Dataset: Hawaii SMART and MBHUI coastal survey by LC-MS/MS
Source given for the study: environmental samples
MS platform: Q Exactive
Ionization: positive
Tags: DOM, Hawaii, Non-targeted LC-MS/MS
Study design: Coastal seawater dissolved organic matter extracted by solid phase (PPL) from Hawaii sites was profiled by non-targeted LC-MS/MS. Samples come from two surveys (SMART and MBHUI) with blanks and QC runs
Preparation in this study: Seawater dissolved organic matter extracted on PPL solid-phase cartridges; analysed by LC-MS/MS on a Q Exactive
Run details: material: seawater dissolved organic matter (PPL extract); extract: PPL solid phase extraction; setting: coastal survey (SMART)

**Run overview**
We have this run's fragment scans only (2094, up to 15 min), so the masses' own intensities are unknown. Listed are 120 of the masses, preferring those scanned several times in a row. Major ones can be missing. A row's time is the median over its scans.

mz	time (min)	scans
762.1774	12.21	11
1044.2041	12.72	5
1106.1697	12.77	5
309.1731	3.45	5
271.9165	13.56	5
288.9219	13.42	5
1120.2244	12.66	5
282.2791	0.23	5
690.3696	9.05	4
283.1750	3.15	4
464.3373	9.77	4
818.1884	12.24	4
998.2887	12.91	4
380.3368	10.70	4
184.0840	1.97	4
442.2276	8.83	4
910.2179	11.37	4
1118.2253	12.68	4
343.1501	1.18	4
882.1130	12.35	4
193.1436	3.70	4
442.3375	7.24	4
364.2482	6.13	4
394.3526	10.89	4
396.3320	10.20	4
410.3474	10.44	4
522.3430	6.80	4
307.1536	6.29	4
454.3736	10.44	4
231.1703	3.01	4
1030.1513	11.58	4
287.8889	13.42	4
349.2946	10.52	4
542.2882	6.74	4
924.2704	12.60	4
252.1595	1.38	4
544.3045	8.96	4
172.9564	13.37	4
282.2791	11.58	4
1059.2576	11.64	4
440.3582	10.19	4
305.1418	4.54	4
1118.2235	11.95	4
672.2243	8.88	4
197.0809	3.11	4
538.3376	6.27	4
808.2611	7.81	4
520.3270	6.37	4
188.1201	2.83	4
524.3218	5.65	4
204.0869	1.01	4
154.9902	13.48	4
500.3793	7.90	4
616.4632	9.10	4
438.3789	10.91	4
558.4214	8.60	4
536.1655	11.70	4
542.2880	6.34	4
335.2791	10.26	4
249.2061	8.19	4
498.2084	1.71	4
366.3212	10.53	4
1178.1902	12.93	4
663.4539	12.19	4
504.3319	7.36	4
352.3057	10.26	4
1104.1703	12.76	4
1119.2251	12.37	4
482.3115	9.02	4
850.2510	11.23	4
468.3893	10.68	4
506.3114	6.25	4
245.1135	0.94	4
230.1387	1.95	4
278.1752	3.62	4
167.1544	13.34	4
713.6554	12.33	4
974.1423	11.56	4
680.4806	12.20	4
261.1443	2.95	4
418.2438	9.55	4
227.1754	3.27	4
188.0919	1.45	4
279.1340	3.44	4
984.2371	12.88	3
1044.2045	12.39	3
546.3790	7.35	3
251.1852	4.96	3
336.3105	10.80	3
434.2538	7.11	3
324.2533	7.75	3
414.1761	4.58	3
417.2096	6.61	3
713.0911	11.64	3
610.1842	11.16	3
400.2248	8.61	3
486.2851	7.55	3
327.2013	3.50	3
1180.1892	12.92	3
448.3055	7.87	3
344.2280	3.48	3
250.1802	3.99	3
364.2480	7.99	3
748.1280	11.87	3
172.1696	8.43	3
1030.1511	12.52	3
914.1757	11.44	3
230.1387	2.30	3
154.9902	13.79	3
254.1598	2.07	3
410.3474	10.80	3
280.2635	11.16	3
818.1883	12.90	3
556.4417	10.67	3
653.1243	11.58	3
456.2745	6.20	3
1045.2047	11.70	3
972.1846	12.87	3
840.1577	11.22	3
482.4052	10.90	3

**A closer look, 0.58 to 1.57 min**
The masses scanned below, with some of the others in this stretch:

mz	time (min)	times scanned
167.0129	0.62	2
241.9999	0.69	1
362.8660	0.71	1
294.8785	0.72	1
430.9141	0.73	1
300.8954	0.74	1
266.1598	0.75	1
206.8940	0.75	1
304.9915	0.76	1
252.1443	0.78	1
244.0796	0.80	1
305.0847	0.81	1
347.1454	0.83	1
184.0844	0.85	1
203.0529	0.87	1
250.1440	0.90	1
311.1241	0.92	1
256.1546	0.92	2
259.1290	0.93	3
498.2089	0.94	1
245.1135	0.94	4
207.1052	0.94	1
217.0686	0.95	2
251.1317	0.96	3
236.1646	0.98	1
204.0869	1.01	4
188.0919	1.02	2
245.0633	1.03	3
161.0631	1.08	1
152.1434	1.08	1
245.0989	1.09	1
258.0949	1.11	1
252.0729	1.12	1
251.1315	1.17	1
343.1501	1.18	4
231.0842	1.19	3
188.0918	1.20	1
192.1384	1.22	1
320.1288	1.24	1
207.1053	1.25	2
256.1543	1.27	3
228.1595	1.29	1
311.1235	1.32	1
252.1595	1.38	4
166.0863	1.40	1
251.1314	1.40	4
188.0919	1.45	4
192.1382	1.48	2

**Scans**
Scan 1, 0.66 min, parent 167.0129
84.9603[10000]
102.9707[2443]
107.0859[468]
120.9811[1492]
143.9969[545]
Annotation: Reads as inorganic or metal-containing ion. Confidence 0.80.

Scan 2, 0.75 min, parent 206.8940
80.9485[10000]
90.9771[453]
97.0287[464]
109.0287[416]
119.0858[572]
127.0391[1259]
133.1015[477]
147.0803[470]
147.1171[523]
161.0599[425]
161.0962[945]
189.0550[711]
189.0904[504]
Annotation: Probably not a sample metabolite as such: salt cluster ion, CHO2Cl2Na4+. Confidence 0.94.

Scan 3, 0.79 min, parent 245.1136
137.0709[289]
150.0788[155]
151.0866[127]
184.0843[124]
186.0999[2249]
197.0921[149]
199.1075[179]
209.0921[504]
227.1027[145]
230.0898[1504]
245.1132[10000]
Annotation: [M+H]+ of C10H16N2O5, probably Palythine, COC1=C(NCC(=O)O)CC(O)(CO)CC1=N. Confidence 0.79. Likely class: Carboxylic acids and derivatives.
Annotated peaks:
- 137.0709 C7H9N2O+
- 151.0866 C8H11N2O+ loss of C2H6O4
- 197.0921 C9H13N2O3+ loss of CH4O2
- 199.1075 C9H15N2O3+ loss of CH2O2
- 209.0921 C10H13N2O3+ loss of 2 H2O
- 227.1027 C10H15N2O4+ loss of H2O
- 230.0898 C9H14N2O5+•
- 245.1132 precursor
Chance of each structure for C10H16N2O5 [M+H]+:
- Palythine, COC1=C(NCC(=O)O)CC(O)(CO)CC1=N, p=0.79
- other, p=0.21

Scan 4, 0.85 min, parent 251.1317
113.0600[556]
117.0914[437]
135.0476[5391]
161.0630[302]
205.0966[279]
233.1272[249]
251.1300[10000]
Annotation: By mass alone: 117.0914 C6H13O2+.

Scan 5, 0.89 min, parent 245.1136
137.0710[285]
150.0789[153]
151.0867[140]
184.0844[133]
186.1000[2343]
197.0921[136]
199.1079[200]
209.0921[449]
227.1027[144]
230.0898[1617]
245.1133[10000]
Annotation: [M+H]+ of C10H16N2O5, probably Palythine, COC1=C(NCC(=O)O)CC(O)(CO)CC1=N. Confidence 0.79. Likely class: Carboxylic acids and derivatives.
Annotated peaks:
- 137.0710 C7H9N2O+
- 151.0867 C8H11N2O+ loss of C2H6O4
- 197.0921 C9H13N2O3+ loss of CH4O2
- 199.1079 C9H15N2O3+ loss of CH2O2
- 209.0921 C10H13N2O3+ loss of 2 H2O
- 227.1027 C10H15N2O4+ loss of H2O
- 230.0898 C9H14N2O5+•
- 245.1133 precursor
Chance of each structure for C10H16N2O5 [M+H]+:
- Palythine, COC1=C(NCC(=O)O)CC(O)(CO)CC1=N, p=0.79
- other, p=0.21

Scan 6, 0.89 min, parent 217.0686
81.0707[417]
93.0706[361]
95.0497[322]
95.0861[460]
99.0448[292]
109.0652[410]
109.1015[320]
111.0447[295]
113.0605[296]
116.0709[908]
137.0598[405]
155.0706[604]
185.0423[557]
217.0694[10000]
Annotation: Neutral losses: CH4O to 185.0423. By mass alone: 93.0706 C7H9+.

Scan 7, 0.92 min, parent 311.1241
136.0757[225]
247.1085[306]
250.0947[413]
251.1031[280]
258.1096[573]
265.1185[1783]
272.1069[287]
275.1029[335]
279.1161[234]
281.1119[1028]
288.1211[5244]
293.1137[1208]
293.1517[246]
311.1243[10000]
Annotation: Ion C14H19N2O6+, likely [M+H]+ of C14H18N2O6; structure open.

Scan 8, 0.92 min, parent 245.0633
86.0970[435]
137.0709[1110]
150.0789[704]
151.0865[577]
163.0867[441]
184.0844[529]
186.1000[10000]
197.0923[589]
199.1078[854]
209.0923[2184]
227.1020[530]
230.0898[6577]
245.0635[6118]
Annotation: Tentative composition C8H14NaO7+. This ion alone may not settle the call.

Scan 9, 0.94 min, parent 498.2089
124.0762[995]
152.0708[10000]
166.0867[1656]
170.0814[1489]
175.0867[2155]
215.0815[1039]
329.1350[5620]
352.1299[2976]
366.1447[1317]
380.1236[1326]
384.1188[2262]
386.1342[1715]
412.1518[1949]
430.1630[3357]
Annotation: By mass alone: 170.0814 C8H12NO3+, 152.0708 C8H10NO2+, 124.0762 C7H10NO+.

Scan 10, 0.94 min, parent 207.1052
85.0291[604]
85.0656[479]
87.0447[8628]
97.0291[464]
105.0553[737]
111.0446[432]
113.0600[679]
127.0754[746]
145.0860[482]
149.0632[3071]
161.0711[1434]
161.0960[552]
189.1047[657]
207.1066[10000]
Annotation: Formula candidates: C9H19O3S+ 0.77. The first would be C9H18O3S as [M+H]+. Under C9H19O3S+: assigned product ions: 149.0632 C6H13O2S+, 145.0860 C7H13O3+, 127.0754 C7H11O2+, 113.0600 C6H9O2+, 111.0446 C6H7O2+, 105.0553 C4H9O3+, 97.0291 C5H5O2+, 87.0447 C4H7O2+, 85.0656 C5H9O+, 85.0291 C4H5O2+.

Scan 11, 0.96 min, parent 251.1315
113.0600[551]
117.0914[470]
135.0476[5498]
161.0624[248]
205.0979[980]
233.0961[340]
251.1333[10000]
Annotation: By mass alone: 117.0914 C6H13O2+.

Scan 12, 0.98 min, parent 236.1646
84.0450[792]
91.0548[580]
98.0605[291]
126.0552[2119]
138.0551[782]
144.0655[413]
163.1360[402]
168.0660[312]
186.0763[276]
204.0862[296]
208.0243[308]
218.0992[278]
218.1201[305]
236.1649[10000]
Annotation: Ion C14H22NO2+, likely [M+H]+ of C14H21NO2; structure open. Confidence 0.84.
Annotated peaks:
- 84.0450 C4H6NO+
- 91.0548 C7H7+
- 98.0605 C5H8NO+
- 126.0552 C6H8NO2+
- 138.0551 C7H8NO2+ loss of C7H14
- 163.1360 C11H17N+•
- 236.1649 precursor

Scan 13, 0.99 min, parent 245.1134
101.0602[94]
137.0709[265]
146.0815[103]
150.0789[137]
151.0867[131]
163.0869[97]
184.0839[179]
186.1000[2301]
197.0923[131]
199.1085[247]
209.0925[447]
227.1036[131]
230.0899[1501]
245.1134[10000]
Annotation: [M+H]+ of C10H16N2O5, probably Palythine, COC1=C(NCC(=O)O)CC(O)(CO)CC1=N. Confidence 0.77. Likely class: Carboxylic acids and derivatives.
Annotated peaks:
- 101.0602 C5H9O2+
- 137.0709 C7H9N2O+
- 146.0815 C6H12NO3+ loss of C4H5NO2
- 151.0867 C8H11N2O+ loss of C2H6O4
- 163.0869 C9H11N2O+
- 197.0923 C9H13N2O3+ loss of CH4O2
- 199.1085 C9H15N2O3+ loss of CH2O2
- 209.0925 C10H13N2O3+ loss of 2 H2O
- 227.1036 C10H15N2O4+ loss of H2O
- 230.0899 C9H14N2O5+•
- 245.1134 precursor
Chance of each structure for C10H16N2O5 [M+H]+:
- Palythine, COC1=C(NCC(=O)O)CC(O)(CO)CC1=N, p=0.77
- other, p=0.23

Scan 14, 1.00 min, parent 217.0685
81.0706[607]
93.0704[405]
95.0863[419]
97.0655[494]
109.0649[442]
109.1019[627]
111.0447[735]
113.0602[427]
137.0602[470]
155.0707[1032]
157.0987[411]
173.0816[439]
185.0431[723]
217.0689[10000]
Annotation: Tentative composition C7H14NaO6+. This scan alone may not settle the call.

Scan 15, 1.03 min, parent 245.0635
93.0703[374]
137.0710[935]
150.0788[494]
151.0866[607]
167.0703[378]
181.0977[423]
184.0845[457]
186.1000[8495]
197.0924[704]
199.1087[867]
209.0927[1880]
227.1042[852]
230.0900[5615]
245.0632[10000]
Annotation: By mass alone: 137.0710 C7H9N2O+.

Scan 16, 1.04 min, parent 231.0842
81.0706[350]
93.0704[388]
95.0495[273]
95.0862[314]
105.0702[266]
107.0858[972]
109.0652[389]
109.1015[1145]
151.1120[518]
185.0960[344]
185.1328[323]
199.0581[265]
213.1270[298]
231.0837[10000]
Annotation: Neutral losses: CH4O to 199.0581. By mass alone: 107.0858 C8H11+, 105.0702 C8H9+, 95.0495 C6H7O+, 93.0704 C7H9+, 81.0706 C6H9+.

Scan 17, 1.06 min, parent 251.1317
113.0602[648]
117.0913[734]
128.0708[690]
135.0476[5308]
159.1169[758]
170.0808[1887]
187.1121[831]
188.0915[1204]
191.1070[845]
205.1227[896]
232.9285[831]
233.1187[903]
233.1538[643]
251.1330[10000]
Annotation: By mass alone: 159.1169 C12H15+, 117.0913 C6H13O2+.

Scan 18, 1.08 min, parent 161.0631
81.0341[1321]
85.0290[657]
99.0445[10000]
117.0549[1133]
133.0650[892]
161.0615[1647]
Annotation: Formula candidates: C7H13O2S+ 0.82. Under C7H13O2S+: peaks explained: 99.0445 C5H7O2+, 85.0290 C4H5O2+, 81.0341 C5H5O+.

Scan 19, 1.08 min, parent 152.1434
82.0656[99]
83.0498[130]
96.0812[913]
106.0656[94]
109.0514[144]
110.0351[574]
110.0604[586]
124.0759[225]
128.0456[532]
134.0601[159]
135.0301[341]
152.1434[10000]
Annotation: Tentative composition C10H18N+. Possibly formed in the source.

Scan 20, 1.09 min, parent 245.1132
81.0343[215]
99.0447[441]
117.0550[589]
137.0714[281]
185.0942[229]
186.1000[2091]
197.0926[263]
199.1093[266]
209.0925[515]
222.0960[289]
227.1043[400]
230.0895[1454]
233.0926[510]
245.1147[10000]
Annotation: [M+H]+ of C10H16N2O5, probably palythine, COC1C(=N)CC(O)(CO)CC1=NCC(=O)O. Confidence 0.83.
Annotated peaks:
- 81.0343 C5H5O+
- 99.0447 C5H7O2+
- 117.0550 C5H9O3+
- 137.0714 C7H9N2O+
- 197.0926 C9H13N2O3+ loss of CH4O2
- 199.1093 C9H15N2O3+ loss of CH2O2
- 209.0925 C10H13N2O3+ loss of 2 H2O
- 230.0895 C9H14N2O5+•
- 245.1147 precursor
Chance of each structure for C10H16N2O5 [M+H]+:
- palythine, COC1C(=N)CC(O)(CO)CC1=NCC(=O)O, p=0.83
- 5,6-dihydrothymidine, CC1CN(C2CC(O)C(CO)O2)C(=O)N=C1O, p=0.09
- other, p=0.08

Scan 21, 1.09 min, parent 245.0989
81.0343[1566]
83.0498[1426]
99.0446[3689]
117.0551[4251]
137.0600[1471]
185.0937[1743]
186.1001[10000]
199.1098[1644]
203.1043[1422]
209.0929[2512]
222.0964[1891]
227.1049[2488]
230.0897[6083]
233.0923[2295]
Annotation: By mass alone: 117.0551 C5H9O3+, 83.0498 C5H7O+.

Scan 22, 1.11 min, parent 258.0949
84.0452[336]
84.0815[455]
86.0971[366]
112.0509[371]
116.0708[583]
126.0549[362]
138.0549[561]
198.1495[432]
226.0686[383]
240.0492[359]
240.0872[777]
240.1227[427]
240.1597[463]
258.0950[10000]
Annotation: Tentative composition C9H17NNaO6+. This ion alone may not settle the call. Confidence 0.84.
Annotated peaks:
- 84.0452 C4H6NO+
- 84.0815 C5H10N+
- 86.0971 C5H12N+
- 116.0708 C5H10NO2+
- 126.0549 C6H8NO2+
- 138.0549 C7H8NO2+
- 226.0686 C8H13NNaO5+ loss of CH4O
- 258.0950 precursor

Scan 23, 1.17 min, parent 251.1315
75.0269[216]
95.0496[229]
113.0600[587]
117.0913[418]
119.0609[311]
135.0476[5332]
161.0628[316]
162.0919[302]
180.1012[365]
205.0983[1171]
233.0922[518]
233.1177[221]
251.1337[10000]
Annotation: By mass alone: 119.0609 C7H7N2+, 117.0913 C6H13O2+. Formula candidates: C11H23O4S+ 0.21.

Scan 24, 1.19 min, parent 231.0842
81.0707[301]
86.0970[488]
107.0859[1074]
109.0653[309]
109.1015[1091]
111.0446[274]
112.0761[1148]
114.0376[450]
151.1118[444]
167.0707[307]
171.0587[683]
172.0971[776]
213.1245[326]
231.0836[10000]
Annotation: By mass alone: 112.0761 C6H10NO+, 107.0859 C8H11+.

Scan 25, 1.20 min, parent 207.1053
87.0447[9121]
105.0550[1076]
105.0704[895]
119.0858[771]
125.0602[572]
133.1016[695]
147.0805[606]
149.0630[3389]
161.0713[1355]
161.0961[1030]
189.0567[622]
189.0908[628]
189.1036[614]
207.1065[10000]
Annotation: Formula candidates: C9H19O3S+ 0.76. The first would be C9H18O3S as [M+H]+. Under C9H19O3S+: fragment formulas: 149.0630 C6H13O2S+, 125.0602 C7H9O2+, 119.0858 C9H11+, 105.0704 C8H9+, 105.0550 C4H9O3+, 87.0447 C4H7O2+.

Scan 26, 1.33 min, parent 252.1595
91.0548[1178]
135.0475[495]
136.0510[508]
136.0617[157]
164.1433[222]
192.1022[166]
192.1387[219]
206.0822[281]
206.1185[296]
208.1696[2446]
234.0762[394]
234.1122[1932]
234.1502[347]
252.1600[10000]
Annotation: Tentative composition C14H22NO3+. Confidence 0.79.
Annotated peaks:
- 91.0548 C7H7+
- 164.1433 C11H18N+ loss of C3H4O3
- 192.1022 C11H14NO2+ loss of C3H8O
- 192.1387 C12H18NO+ loss of C2H4O2
- 206.1185 C12H16NO2+ loss of C2H6O
- 208.1696 C13H22NO+ loss of CO2
- 234.1502 C14H20NO2+ loss of H2O
- 252.1600 precursor

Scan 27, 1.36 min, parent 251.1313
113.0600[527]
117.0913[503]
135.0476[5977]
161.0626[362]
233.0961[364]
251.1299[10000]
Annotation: By mass alone: 117.0913 C6H13O2+. Formula candidates: C11H23O4S+ 0.33.

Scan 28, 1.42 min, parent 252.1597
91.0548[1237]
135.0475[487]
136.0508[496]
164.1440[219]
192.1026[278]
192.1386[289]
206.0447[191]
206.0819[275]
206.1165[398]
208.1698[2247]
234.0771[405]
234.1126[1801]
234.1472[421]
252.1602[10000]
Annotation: Tentative composition C14H22NO3+.

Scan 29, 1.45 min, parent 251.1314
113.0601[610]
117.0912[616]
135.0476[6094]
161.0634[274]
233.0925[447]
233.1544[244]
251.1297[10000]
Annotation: By mass alone: 117.0912 C6H13O2+. Formula candidates: C11H23O4S+ 0.19.

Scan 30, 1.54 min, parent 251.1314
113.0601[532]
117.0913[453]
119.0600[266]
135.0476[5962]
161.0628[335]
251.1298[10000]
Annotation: By mass alone: 117.0913 C6H13O2+. Formula candidates: C11H23O4S+ 0.38.

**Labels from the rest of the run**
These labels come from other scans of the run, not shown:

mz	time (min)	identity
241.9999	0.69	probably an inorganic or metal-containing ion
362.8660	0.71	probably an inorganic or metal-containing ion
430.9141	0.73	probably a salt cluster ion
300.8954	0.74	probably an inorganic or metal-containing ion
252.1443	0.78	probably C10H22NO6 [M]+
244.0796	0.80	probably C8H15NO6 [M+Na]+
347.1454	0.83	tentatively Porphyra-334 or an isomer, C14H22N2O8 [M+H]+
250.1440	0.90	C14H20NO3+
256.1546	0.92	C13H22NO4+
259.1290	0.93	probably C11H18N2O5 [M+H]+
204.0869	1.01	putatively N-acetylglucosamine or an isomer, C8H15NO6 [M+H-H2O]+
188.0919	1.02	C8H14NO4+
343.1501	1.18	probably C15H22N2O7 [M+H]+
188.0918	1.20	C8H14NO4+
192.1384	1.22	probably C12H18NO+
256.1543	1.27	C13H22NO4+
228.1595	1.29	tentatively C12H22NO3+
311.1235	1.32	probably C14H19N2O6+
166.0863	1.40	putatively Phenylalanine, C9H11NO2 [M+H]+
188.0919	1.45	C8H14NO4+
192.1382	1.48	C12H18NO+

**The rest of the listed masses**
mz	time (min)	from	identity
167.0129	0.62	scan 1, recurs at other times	probably an inorganic or metal-containing ion (perhaps background, or a peak's tail)
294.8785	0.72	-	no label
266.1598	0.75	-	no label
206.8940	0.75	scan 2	probably a salt cluster ion
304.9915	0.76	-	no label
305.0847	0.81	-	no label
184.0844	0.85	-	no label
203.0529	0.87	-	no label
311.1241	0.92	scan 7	probably C14H18N2O6 [M+H]+
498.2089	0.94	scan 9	no label
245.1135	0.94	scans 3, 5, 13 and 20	likely Palythine, C10H16N2O5 [M+H]+
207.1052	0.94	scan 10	no label
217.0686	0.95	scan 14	tentatively C7H14NaO6+
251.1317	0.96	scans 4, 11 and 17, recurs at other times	no label (perhaps background, or a peak's tail)
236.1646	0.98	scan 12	probably C14H21NO2 [M+H]+
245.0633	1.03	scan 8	tentatively C8H14NaO7+
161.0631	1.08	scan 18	no label
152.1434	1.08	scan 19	tentatively C10H18N+
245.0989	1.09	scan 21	no label
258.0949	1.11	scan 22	tentatively C9H17NNaO6+
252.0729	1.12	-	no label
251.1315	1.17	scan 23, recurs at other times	no label (perhaps background, or a peak's tail)
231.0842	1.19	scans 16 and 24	no label
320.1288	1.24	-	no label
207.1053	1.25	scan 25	no label
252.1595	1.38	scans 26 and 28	tentatively C14H22NO3+
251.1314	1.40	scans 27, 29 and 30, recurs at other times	no label (perhaps background, or a peak's tail)